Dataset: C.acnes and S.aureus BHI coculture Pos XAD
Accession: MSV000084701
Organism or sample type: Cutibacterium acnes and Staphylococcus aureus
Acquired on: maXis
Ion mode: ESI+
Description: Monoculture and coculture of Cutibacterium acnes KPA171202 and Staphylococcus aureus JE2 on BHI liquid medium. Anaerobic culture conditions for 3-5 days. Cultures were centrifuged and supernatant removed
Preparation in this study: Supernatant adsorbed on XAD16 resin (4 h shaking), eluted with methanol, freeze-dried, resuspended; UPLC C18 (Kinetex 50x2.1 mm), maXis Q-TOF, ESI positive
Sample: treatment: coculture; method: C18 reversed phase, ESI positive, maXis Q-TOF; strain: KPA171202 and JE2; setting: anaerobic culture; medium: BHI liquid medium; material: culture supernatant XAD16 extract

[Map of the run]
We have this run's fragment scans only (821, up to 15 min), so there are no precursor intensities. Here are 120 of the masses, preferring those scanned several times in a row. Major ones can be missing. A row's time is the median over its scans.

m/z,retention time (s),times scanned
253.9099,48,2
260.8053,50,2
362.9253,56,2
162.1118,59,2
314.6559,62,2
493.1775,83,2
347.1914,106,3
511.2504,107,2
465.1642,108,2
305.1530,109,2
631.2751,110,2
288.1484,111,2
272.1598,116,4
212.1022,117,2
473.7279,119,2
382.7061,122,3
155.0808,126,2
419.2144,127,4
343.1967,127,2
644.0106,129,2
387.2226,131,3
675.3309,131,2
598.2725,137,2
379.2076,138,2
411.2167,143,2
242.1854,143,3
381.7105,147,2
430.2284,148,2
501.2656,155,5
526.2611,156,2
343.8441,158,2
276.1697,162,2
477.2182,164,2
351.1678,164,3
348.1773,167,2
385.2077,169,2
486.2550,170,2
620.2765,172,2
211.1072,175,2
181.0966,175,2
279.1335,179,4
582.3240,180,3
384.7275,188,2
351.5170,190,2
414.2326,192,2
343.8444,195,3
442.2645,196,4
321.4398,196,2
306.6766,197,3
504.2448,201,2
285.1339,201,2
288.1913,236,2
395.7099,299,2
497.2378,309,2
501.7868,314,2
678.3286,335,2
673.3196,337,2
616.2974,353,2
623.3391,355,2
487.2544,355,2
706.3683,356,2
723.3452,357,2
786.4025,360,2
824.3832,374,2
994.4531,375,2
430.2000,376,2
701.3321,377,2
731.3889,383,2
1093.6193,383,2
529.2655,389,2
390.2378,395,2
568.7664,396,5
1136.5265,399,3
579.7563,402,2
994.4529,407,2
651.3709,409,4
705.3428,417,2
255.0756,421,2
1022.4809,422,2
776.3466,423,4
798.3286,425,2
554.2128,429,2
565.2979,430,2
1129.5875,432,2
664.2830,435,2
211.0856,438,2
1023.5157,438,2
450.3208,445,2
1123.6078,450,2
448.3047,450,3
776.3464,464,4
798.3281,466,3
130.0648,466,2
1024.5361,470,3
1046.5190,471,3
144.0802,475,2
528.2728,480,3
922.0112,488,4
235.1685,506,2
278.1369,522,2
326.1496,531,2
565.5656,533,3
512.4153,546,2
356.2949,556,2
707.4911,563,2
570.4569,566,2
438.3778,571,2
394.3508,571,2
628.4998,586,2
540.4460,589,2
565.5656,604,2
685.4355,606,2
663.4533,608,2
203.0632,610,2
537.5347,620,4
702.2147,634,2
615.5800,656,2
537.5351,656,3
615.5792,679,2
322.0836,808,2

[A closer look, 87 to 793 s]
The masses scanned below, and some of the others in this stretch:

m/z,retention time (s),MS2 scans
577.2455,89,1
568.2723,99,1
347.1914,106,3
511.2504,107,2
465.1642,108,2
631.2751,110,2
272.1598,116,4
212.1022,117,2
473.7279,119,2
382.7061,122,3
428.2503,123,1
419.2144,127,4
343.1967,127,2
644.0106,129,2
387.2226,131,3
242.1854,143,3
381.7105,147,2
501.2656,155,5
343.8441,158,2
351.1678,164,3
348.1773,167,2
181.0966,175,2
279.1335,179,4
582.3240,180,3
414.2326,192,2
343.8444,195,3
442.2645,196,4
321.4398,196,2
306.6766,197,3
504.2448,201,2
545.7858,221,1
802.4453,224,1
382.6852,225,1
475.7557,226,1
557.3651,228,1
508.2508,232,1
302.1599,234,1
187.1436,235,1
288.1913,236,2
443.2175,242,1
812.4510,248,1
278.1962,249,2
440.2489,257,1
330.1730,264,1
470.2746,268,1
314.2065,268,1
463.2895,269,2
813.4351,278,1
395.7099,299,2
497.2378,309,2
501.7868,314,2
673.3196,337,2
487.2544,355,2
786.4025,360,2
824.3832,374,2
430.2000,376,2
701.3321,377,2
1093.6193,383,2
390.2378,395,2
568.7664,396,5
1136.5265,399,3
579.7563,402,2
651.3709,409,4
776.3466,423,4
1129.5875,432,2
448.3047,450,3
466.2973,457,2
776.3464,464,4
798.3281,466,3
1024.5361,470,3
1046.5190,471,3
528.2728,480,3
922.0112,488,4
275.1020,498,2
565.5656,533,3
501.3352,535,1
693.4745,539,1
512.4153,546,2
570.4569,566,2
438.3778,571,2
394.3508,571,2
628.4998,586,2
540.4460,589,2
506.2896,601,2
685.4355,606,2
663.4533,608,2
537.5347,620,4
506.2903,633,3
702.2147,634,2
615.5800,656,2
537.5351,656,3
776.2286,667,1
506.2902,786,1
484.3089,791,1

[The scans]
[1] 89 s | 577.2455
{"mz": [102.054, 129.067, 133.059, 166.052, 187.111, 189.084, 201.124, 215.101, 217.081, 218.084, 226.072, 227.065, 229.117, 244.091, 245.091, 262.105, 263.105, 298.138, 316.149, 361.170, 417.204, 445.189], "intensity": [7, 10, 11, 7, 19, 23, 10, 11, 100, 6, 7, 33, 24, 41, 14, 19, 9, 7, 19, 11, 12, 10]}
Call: Likely formula C22H36N6O12 ([M+H]+, ion C22H37N6O12+). Estimated probability 0.89. Class: Carboxylic acids and derivatives.
Annotated peaks: m/z 316.149 C13H22N3O6+; m/z 298.138 C13H20N3O5+; m/z 263.105 C18H15O2+; m/z 245.091 C13H13N2O3+; m/z 244.091 C9H14N3O5+; m/z 229.117 C10H17N2O4+; m/z 227.065 C9H11N2O5+; m/z 226.072 C11H8N5O+; m/z 215.101 C9H15N2O4+; m/z 187.111 C13H15O+; m/z 133.059 C4H9N2O3+; m/z 102.054 C4H8NO2+

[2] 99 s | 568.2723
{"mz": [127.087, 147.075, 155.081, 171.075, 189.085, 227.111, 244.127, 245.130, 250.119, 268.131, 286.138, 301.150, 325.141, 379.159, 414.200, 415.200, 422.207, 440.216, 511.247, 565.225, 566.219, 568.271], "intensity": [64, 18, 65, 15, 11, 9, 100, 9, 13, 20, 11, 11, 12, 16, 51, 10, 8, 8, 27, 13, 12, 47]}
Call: Likely formula C24H37N7O9 ([M+H]+, ion C24H38N7O9+). Estimated probability 0.89. Class: Polypeptides.
Annotated peaks: m/z 568.271 C24H38N7O9+ (precursor); m/z 511.247 C22H35N6O8+; m/z 414.200 C22H28N3O5+; m/z 379.159 C17H23N4O6+; m/z 268.131 C17H18NO2+; m/z 244.127 C8H16N6O3+•; m/z 227.111 C8H19O7+; m/z 171.075 C7H11N2O3+; m/z 155.081 C7H11N2O2+; m/z 147.075 C5H11N2O3+
Chance of each structure for C24H37N7O9 [M+H]+: NCC(=O)N1CCCC1C(=O)N1CC(O)CC1C(=O)NCC(=O)N1CCCC1C(=O)NC(CCC(N)=O)C(=O)O (in silico) (11%); none of these (89%)

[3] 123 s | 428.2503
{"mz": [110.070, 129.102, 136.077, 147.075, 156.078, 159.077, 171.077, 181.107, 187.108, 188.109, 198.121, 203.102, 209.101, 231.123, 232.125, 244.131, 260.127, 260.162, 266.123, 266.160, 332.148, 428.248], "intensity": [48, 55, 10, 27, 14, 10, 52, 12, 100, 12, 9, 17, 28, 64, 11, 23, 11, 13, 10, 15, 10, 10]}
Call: Best ion formula, uncertain: C19H34N5O6+. Another ion of the same compound would help confirm this. Estimated probability 0.73.
Annotated peaks: m/z 428.248 C19H34N5O6+ (precursor); m/z 266.160 C12H20N5O2+; m/z 266.123 C11H16N5O3+; m/z 231.123 C12H15N4O+; m/z 209.101 C8H17O6+; m/z 203.102 C8H15N2O4+; m/z 187.108 C8H15N2O3+; m/z 159.077 C9H9N3+•; m/z 129.102 C6H13N2O+

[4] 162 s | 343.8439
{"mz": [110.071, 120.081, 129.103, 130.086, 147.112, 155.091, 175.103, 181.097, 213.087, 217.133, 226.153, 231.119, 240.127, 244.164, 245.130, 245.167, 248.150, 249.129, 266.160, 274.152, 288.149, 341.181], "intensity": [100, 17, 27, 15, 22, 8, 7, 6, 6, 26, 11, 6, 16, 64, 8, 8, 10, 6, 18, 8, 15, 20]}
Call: Small ions: 130.086 C6H12NO2+, 120.081 C8H10N+. Commonly read as 120.081 (phenylalanine immonium), though other structures fit. No formula scored well. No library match.

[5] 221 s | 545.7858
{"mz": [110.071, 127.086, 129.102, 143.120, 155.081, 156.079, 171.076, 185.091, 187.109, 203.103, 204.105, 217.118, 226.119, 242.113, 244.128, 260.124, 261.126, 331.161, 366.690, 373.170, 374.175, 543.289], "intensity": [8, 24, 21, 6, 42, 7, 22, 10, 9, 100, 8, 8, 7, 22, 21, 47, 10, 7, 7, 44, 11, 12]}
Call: Small ions: 171.076 C7H11N2O3+, 156.079 C11H10N+, 155.081 C7H11N2O2+, 129.102 C6H13N2O+. No formula scored well. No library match.

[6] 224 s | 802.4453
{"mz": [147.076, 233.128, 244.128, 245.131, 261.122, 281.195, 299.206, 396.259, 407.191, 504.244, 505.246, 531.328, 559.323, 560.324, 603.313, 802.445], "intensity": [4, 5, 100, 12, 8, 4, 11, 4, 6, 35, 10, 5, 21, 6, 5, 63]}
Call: [M+H]+ of C38H59N9O10; a weak lead is CC(NC(=O)C(N)CCCCN)C(=O)NC(C(=O)N1CCCC1C(=O)NC(Cc1ccc(O)cc1)C(=O)N1CCCC1C(=O)NC(CCC(N)=O)C(=O)O)C(C)C or something close to it. Estimated probability 0.52. Class: Carboxylic acids and derivatives.
Annotated peaks: m/z 802.445 C38H60N9O10+ (precursor); m/z 504.244 C24H34N5O7+; m/z 299.206 C14H27N4O3+; m/z 261.122 C14H17N2O3+; m/z 233.128 C13H17N2O2+; m/z 147.076 C5H11N2O3+

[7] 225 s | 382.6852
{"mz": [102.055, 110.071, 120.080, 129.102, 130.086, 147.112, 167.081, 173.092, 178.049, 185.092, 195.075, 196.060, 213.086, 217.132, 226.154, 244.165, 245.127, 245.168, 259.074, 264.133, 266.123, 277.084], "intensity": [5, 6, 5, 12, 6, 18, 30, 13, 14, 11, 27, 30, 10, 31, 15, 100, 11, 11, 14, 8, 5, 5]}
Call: Small ions: 147.112 C6H15N2O2+, 130.086 C6H12NO2+, 129.102 C6H13N2O+, 120.080 C8H10N+. No formula scored well. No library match.

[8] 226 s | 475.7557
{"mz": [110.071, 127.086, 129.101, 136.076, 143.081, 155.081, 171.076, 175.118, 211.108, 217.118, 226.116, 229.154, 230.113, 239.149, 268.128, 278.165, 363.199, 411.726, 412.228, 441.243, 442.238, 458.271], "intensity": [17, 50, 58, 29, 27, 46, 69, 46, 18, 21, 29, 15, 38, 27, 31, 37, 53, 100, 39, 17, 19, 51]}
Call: Small ions: 171.076 C7H11N2O3+, 143.081 C6H11N2O2+, 136.076 C8H10NO+, 127.086 C6H11N2O+. Commonly read as 136.076 (tyrosine immonium), though other structures fit. No formula scored well. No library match.

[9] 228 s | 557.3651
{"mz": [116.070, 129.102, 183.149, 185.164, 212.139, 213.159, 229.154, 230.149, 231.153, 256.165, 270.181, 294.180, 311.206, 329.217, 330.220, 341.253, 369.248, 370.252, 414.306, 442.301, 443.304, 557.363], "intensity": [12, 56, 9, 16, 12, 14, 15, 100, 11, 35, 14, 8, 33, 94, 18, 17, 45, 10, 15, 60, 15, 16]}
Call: [M+H]+ of C26H48N6O7; a weak lead is CCC(C)C(NC(=O)C(NC(=O)C(CCCCN)NC(=O)C(N)C(C)O)C(C)C)C(=O)N1CCCC1C(=O)O or something close to it. Estimated probability 0.52.
Annotated peaks: m/z 557.363 C26H49N6O7+ (precursor); m/z 442.301 C21H40N5O5+; m/z 414.306 C20H40N5O4+; m/z 369.248 C18H33N4O4+; m/z 341.253 C17H33N4O3+; m/z 329.217 C15H29N4O4+; m/z 311.206 C15H27N4O3+; m/z 294.180 C15H24N3O3+; m/z 256.165 C12H22N3O3+; m/z 230.149 C10H20N3O3+; m/z 229.154 C11H21N2O3+; m/z 213.159 C11H21N2O2+; m/z 212.139 C10H18N3O2+; m/z 185.164 C10H21N2O+; m/z 183.149 C10H19N2O+; m/z 129.102 C6H13N2O+; m/z 116.070 C5H10NO2+
Chance of each structure for C26H48N6O7 [M+H]+: CCC(C)C(NC(=O)C(NC(=O)C(CCCCN)NC(=O)C(N)C(C)O)C(C)C)C(=O)N1CCCC1C(=O)O (37%); none of these (63%)

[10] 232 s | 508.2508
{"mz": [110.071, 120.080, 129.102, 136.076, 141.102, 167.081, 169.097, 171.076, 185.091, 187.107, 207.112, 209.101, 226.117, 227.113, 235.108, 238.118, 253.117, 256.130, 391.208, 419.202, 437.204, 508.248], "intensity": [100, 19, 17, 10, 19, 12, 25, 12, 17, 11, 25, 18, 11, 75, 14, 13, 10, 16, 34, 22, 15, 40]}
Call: Likely formula C22H33N7O7 ([M+H]+, ion C22H34N7O7+). A better scan would help confirm this. Estimated probability 0.85.
Annotated peaks: m/z 508.248 C22H34N7O7+ (precursor); m/z 419.202 C19H27N6O5+; m/z 256.130 C12H14N7+; m/z 238.118 C11H16N3O3+; m/z 235.108 C12H15N2O3+; m/z 227.113 C9H15N4O3+; m/z 226.117 C10H16N3O3+; m/z 207.112 C11H15N2O2+; m/z 187.107 C8H15N2O3+; m/z 185.091 C8H13N2O3+; m/z 171.076 C7H11N2O3+; m/z 169.097 C8H13N2O2+; m/z 167.081 C8H11N2O2+; m/z 141.102 C7H13N2O+; m/z 136.076 C8H10NO+; m/z 129.102 C6H13N2O+; m/z 120.080 C8H10N+; m/z 110.071 C5H8N3+
Chance of each structure for C22H33N7O7 [M+H]+: CCC(C)C(NC(=O)CNC(=O)C1CCC(=O)N1)C(=O)NC(Cc1cnc[nH]1)C(=O)NC(C)C(=O)O (in silico) (17%); none of these (83%)

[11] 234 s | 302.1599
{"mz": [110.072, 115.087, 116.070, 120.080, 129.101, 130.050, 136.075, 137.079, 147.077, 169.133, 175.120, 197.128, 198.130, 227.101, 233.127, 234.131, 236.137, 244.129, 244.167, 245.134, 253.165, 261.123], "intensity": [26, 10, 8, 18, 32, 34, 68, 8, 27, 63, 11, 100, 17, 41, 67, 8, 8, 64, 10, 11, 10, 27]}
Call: Small ions: 169.133 C9H17N2O+, 130.050 C5H8NO3+, 120.080 C8H10N+, 116.070 C5H10NO2+. Commonly read as 120.080 (phenylalanine immonium), though other structures fit. No formula scored well. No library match.

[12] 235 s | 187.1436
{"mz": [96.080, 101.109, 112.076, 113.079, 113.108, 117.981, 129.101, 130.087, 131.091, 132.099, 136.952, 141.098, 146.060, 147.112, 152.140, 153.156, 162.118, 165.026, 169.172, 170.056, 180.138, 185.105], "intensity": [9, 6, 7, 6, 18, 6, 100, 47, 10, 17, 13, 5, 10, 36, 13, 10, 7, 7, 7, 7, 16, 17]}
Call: Best ion formula, uncertain: C9H19N2O2+.

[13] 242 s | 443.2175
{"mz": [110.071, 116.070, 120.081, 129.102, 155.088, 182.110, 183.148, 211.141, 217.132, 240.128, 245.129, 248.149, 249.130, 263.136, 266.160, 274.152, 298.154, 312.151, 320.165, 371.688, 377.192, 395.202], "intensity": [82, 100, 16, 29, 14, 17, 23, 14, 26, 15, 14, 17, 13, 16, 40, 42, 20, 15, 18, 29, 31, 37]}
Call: Small ions: 129.102 C6H13N2O+, 120.081 C8H10N+, 116.070 C5H10NO2+. Commonly read as 120.081 (phenylalanine immonium), though other structures fit. No formula scored well. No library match.

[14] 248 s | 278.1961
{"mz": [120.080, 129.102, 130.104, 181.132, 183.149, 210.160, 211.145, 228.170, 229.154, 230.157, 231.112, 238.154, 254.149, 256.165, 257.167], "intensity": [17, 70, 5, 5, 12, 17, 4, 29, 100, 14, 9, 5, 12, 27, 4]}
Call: Small ions: 129.102 C6H13N2O+. No formula scored well. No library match.

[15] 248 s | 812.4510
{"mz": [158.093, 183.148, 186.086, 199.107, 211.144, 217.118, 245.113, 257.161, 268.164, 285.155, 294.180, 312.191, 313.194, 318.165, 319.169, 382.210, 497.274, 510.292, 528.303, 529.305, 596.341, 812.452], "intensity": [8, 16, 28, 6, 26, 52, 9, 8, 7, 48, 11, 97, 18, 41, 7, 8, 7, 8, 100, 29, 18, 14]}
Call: Likely formula C36H61N9O12 ([M+H]+, ion C36H62N9O12+). Estimated probability 0.80.
Annotated peaks: m/z 812.452 C36H62N9O12+ (precursor); m/z 510.292 C29H40N3O5+; m/z 294.180 C15H24N3O3+; m/z 268.164 C13H22N3O3+; m/z 211.144 C11H19N2O2+; m/z 199.107 C9H15N2O3+; m/z 186.086 C7H12N3O3+; m/z 183.148 C10H19N2O+

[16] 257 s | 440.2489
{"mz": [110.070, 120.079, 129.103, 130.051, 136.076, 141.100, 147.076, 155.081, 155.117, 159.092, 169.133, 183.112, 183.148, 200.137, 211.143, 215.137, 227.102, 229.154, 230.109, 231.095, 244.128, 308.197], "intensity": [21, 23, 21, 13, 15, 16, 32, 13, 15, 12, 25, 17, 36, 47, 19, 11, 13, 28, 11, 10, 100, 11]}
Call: Best ion formula, uncertain: C20H34N5O6+. Estimated probability 0.51.
Annotated peaks: m/z 244.128 C10H18N3O4+; m/z 229.154 C11H21N2O3+; m/z 227.102 C10H15N2O4+; m/z 211.143 C11H19N2O2+; m/z 200.137 C9H18N3O2+; m/z 183.148 C10H19N2O+; m/z 183.112 C9H15N2O2+; m/z 169.133 C9H17N2O+; m/z 155.117 C8H15N2O+; m/z 155.081 C7H11N2O2+; m/z 147.076 C5H11N2O3+; m/z 136.076 C8H10NO+; m/z 110.070 C5H8N3+

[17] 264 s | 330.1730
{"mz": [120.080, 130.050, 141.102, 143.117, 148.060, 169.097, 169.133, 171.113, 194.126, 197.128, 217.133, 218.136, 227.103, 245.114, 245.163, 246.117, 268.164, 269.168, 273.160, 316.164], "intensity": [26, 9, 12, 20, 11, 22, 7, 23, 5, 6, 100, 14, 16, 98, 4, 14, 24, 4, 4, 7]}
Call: Small ions: 143.117 C7H15N2O+, 141.102 C7H13N2O+, 130.050 C5H8NO3+, 120.080 C8H10N+. Commonly read as 120.080 (phenylalanine immonium), though other structures fit. No formula scored well. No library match.

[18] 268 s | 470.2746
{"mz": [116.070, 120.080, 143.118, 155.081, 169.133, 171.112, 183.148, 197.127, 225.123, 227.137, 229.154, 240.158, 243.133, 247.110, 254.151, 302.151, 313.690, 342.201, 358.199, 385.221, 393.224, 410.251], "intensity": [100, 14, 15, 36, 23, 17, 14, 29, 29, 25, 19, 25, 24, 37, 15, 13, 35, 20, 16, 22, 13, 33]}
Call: Losses from the precursor: C2H4O2 to 410.251. Small ions: 171.112 C8H15N2O2+, 169.133 C9H17N2O+, 143.118 C7H15N2O+, 120.080 C8H10N+, 116.070 C5H10NO2+. No formula scored well. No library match.

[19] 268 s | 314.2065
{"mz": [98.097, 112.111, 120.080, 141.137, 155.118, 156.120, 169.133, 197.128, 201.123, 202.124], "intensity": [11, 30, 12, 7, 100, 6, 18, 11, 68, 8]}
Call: Likely formula C15H27N3O4 ([M+H]+, ion C15H28N3O4+). Estimated probability 0.71. Class: Carboxylic acids and derivatives.
Annotated peaks: m/z 201.123 C9H17N2O3+; m/z 197.128 C10H17N2O2+; m/z 169.133 C9H17N2O+; m/z 155.118 C8H15N2O+; m/z 141.137 C8H17N2+; m/z 120.080 C8H10N+; m/z 112.111 C7H14N+

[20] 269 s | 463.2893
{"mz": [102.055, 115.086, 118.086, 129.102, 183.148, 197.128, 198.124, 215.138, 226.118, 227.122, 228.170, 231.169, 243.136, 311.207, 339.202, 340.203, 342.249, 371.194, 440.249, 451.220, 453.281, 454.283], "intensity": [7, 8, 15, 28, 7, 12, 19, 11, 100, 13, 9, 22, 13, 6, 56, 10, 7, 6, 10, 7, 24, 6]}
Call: Small ions: 129.102 C6H13N2O+, 118.086 C5H12NO2+, 115.086 C5H11N2O+, 102.055 C4H8NO2+. No formula scored well. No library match.

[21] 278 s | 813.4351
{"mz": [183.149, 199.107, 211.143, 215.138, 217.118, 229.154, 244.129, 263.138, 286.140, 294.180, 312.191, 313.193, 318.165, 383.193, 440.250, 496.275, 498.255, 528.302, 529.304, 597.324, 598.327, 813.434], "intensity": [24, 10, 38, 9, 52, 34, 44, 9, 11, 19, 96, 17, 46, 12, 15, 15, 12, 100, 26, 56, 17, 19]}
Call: Likely formula C36H60N8O13 ([M+H]+, ion C36H61N8O13+). Estimated probability 0.80.
Annotated peaks: m/z 813.434 C36H61N8O13+ (precursor); m/z 496.275 C23H38N5O7+; m/z 294.180 C15H24N3O3+; m/z 263.138 C14H19N2O3+; m/z 229.154 C11H21N2O3+; m/z 215.138 C10H19N2O3+; m/z 211.143 C11H19N2O2+; m/z 199.107 C9H15N2O3+; m/z 183.149 C10H19N2O+

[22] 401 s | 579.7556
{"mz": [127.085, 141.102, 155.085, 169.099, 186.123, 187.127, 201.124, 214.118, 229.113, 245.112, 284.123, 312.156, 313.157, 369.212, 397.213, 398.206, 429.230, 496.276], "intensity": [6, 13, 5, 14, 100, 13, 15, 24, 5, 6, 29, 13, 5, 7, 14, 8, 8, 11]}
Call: Small ions: 155.085 C12H11+, 141.102 C7H13N2O+. No formula scored well. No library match.

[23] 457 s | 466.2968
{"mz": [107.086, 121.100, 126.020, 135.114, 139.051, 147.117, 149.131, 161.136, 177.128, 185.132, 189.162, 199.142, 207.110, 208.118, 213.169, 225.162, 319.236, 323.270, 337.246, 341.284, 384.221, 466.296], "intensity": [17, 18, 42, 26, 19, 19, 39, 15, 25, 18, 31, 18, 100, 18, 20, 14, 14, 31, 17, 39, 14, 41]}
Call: Composition C26H44NO4S+; not identified further. A better scan would help confirm this.

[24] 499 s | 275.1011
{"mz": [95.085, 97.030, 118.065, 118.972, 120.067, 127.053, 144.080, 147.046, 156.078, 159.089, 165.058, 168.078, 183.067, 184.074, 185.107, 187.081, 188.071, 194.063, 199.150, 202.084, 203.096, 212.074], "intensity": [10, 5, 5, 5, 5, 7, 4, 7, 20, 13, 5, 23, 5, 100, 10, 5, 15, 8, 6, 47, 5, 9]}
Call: Small ions: 118.065 C8H8N+, 95.085 C7H11+. No formula scored well. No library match.

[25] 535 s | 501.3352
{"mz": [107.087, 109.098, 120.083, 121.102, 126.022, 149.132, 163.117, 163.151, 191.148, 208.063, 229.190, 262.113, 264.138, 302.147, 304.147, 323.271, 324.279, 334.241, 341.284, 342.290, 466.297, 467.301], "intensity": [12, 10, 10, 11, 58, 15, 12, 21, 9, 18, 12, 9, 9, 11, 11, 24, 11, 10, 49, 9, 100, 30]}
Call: [M+NH4]+ of C26H45NO5S; probably Taurolithocholic acid, CC(CCC(=O)NCCS(=O)(=O)O)C1CCC2C3CCC4CC(O)CCC4(C)C3CCC12C or a near isomer. Estimated probability 0.81. Class: Steroids and steroid derivatives.
Annotated peaks: m/z 466.297 C26H44NO4S+; m/z 334.241 C20H34N2S+•; m/z 324.279 C24H36+•; m/z 323.271 C24H35+; m/z 229.190 C12H25N2O2+; m/z 208.063 C7H14NO4S+; m/z 149.132 C11H17+; m/z 126.022 C2H8NO3S+; m/z 120.083 C5H14NS+
Chance of each structure for C26H45NO5S [M+NH4]+: Taurolithocholic acid, CC(CCC(=O)NCCS(=O)(=O)O)C1CCC2C3CCC4CC(O)CCC4(C)C3CCC12C (26%); CC(CCC(=O)NCCS(=O)(=O)O)C1CCC2C3C(O)CC4CCCCC4(C)C3CCC12C (15%); CC(CCC(=O)NCCS(=O)(=O)O)C1CCC2C3CCC4CC(O)CCC4(C)C3CC(C)C12 (7%); none of these (52%)

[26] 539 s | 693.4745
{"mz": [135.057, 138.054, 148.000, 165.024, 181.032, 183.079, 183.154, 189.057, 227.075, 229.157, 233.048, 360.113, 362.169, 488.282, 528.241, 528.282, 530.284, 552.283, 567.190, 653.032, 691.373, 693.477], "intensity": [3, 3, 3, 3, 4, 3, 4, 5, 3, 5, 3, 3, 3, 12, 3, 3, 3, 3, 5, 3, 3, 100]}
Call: Best ion formula, uncertain: C34H70NaO12+. Another ion of the same compound would help confirm this.

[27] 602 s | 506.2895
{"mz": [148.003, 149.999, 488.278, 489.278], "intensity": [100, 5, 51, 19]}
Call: Level 2: C26H45NO5S | [M+Na]+ | CC(CCC(=O)NCCS(=O)(=O)O)C1CCC2C3CCC4CCCCC4(C)C3CC(O)C12C.
Annotated peaks: m/z 488.278 C26H43NNaO4S+

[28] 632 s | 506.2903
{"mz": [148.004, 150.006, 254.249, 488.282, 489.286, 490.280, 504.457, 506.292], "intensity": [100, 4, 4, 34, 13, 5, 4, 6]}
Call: Likely formula C26H45NO5S ([M+Na]+, ion C26H45NNaO5S+). Estimated probability 0.96. Class: Steroids and steroid derivatives.
Annotated peaks: m/z 506.292 C26H45NNaO5S+ (precursor); m/z 148.004 C2H7NNaO3S+
Chance of each structure for C26H45NO5S [M+Na]+: CC(CCC(=O)NCCS(=O)(=O)O)C1CCC2C3C(O)CC4CCCCC4(C)C3CCC12C (8%); CC(CCC(=O)NCCS(=O)(=O)O)C1CCC2C3CCC4CC(O)CCC4(C)C3CC(C)C12 (4%); none of these (88%)

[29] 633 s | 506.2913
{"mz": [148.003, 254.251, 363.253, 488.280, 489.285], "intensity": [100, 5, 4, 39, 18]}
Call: Likely formula C26H45NO5S ([M+Na]+, ion C26H45NNaO5S+). Estimated probability 0.97. Class: Steroids and steroid derivatives.
Annotated peaks: m/z 488.280 C26H43NNaO4S+; m/z 363.253 C19H39O4S+
Chance of each structure for C26H45NO5S [M+Na]+: CC(CCC(=O)NCCS(=O)(=O)O)C1CCC2C3C(O)CC4CCCCC4(C)C3CCC12C (8%); CC(CCC(=O)NCCS(=O)(=O)O)C1CCC2C3CCC4CC(O)CCC4(C)C3CC(C)C12 (4%); none of these (88%)

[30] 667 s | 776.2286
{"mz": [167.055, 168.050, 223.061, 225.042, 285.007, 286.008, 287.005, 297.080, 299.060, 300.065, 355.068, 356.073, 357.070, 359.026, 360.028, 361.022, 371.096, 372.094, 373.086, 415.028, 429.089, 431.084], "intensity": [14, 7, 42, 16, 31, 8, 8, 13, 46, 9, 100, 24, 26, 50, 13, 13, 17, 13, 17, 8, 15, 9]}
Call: Likely siloxane background ion. Estimated probability 0.95.

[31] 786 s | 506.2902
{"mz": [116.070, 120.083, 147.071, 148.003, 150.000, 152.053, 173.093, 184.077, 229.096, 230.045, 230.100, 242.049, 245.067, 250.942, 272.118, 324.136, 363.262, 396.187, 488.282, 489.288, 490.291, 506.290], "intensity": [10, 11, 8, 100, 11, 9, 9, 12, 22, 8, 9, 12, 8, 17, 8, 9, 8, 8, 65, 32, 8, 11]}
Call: [M+Na]+ of C26H45NO5S; probably Taurolithocholic acid, CC(CCC(=O)NCCS(=O)(=O)O)C1CCC2C3CCC4CC(O)CCC4(C)C3CCC12C or a near isomer. Estimated probability 0.84. Class: Steroids and steroid derivatives.
Annotated peaks: m/z 506.290 C26H45NNaO5S+ (precursor); m/z 184.077 C7H15NNaOS+; m/z 173.093 C10H14NaO+; m/z 152.053 C8H10NS+; m/z 150.000 C7H4NOS+; m/z 120.083 C5H14NS+; m/z 116.070 C5H10NO2+
Chance of each structure for C26H45NO5S [M+Na]+: Taurolithocholic acid, CC(CCC(=O)NCCS(=O)(=O)O)C1CCC2C3CCC4CC(O)CCC4(C)C3CCC12C (26%); CC(CCC(=O)NCCS(=O)(=O)O)C1CCC2C3C(O)CC4CCCCC4(C)C3CCC12C (13%); none of these (61%)

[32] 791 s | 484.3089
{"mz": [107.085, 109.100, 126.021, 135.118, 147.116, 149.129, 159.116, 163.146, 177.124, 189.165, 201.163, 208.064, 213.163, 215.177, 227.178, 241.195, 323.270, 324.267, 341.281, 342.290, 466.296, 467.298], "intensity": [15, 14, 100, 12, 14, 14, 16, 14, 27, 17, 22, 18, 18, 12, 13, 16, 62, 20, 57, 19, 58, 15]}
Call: C26H45NO5S, [M+H]+: Taurolithocholic acid or an isomer (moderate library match). C1C(O)CCC2(C)C1CCC1C2CCC2(C)C(C(C)CCC(=O)NCCS(=O)(=O)O)CCC12 Ambiguous: CC(CCC(=O)NCCS(=O)(=O)O)C1CCC2C3CCC4CCCCC4(C)C3CC(O)C12C fits too. Compound class: Lipids and lipid-like molecules / Steroids and steroid derivatives.
Annotated peaks: m/z 466.296 C26H44NO4S+; m/z 342.290 C24H38O+•; m/z 341.281 C24H37O+; m/z 323.270 C24H35+; m/z 241.195 C18H25+; m/z 227.178 C17H23+; m/z 213.163 C16H21+; m/z 201.163 C15H21+; m/z 189.165 C11H25S+; m/z 159.116 C12H15+; m/z 147.116 C11H15+; m/z 126.021 C2H8NO3S+; m/z 109.100 C8H13+; m/z 107.085 C8H11+

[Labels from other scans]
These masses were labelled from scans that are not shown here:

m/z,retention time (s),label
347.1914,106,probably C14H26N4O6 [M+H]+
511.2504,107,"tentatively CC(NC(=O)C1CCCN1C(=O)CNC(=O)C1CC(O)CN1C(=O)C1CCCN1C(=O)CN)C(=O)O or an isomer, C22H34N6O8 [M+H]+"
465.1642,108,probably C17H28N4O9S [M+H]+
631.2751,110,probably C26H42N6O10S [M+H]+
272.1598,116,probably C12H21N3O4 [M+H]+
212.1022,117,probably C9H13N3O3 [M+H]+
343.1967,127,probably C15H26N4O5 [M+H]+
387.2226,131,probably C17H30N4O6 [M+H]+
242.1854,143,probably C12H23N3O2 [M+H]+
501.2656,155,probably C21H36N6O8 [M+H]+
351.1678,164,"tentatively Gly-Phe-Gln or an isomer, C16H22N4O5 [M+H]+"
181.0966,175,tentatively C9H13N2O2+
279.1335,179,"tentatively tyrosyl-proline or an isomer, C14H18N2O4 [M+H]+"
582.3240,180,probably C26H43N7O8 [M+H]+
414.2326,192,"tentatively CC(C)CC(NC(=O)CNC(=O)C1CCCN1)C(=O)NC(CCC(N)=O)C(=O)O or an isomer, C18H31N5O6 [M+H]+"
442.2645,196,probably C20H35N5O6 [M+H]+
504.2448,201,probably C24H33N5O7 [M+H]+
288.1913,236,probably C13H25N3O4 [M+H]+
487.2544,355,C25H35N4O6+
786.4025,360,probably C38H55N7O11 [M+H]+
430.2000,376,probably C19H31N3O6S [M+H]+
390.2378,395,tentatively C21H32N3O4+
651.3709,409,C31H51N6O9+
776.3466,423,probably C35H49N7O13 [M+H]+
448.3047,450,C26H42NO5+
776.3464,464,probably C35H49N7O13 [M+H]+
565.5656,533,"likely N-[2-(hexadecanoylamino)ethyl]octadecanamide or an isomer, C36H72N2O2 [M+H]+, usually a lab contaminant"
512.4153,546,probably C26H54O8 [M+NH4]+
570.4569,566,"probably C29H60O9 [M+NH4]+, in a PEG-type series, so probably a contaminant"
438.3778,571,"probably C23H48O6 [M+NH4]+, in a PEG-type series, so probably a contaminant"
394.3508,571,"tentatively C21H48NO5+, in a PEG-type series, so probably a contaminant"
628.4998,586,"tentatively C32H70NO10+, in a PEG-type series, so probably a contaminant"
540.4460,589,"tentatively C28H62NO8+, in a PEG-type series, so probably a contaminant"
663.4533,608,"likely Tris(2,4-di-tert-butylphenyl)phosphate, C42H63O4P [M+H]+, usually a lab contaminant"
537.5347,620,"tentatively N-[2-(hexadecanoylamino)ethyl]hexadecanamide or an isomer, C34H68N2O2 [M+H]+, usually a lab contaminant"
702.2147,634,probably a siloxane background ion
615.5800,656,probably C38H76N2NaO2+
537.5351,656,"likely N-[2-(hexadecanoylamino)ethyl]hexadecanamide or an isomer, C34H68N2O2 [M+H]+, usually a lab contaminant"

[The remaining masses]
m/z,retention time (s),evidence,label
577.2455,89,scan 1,probably C22H36N6O12 [M+H]+
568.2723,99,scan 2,probably C24H37N7O9 [M+H]+
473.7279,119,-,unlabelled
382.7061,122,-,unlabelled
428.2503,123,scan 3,tentatively C19H34N5O6+
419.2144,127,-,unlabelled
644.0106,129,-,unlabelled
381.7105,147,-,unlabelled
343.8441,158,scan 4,unlabelled
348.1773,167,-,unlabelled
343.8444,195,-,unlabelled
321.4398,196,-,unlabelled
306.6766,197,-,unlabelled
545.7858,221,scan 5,unlabelled
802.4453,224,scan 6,"tentatively CC(NC(=O)C(N)CCCCN)C(=O)NC(C(=O)N1CCCC1C(=O)NC(Cc1ccc(O)cc1)C(=O)N1CCCC1C(=O)NC(CCC(N)=O)C(=O)O)C(C)C or an isomer, C38H59N9O10 [M+H]+"
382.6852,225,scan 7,unlabelled
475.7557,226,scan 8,unlabelled
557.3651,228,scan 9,"tentatively CCC(C)C(NC(=O)C(NC(=O)C(CCCCN)NC(=O)C(N)C(C)O)C(C)C)C(=O)N1CCCC1C(=O)O or an isomer, C26H48N6O7 [M+H]+"
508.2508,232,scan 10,probably C22H33N7O7 [M+H]+
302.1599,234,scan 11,unlabelled
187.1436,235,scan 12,tentatively C9H19N2O2+
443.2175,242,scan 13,unlabelled
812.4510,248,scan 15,probably C36H61N9O12 [M+H]+
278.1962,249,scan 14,unlabelled
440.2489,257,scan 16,tentatively C20H34N5O6+
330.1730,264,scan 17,unlabelled
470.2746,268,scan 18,unlabelled
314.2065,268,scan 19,probably C15H27N3O4 [M+H]+
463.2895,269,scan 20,unlabelled
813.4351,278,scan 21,probably C36H60N8O13 [M+H]+
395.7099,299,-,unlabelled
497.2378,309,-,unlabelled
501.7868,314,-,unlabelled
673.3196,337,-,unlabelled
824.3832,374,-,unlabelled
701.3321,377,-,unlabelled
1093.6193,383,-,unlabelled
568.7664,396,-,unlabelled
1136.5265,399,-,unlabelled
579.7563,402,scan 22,unlabelled
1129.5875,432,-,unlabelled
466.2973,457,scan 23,probably C26H44NO4S+
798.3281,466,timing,probably [M+Na]+ of the molecule that gives 776.3464 (C35H49N7O13)
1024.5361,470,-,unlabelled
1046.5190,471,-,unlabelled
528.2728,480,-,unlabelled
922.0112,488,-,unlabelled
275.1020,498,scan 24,unlabelled
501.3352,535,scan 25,"likely Taurolithocholic acid or an isomer, C26H45NO5S [M+NH4]+"
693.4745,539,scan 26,tentatively C34H70NaO12+
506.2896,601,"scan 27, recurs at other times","putatively CC(CCC(=O)NCCS(=O)(=O)O)C1CCC2C3CCC4CCCCC4(C)C3CC(O)C12C, C26H45NO5S [M+Na]+ (perhaps background, or a peak's tail)"
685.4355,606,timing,"probably [M+Na]+ of the molecule that gives 663.4533 (likely Tris(2,4-di-tert-butylphenyl)phosphate), usually a lab contaminant"
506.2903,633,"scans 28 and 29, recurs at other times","probably C26H45NO5S [M+Na]+ (perhaps background, or a peak's tail)"
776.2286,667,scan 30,probably a siloxane background ion
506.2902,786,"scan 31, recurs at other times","likely Taurolithocholic acid or an isomer, C26H45NO5S [M+Na]+ (perhaps background, or a peak's tail)"
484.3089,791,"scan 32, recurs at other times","tentatively Taurolithocholic acid or an isomer, C26H45NO5S [M+H]+ (perhaps background, or a peak's tail)"

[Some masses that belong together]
- At 464 s, 2 masses probably come from one molecule, C35H49N7O13: 776.3464 [M+H]+ and 798.3281 [M+Na]+.
- At 608 s, 2 masses probably come from one molecule, likely Tris(2,4-di-tert-butylphenyl)phosphate (C42H63O4P), usually a lab contaminant: 663.4533 [M+H]+ and 685.4355 [M+Na]+.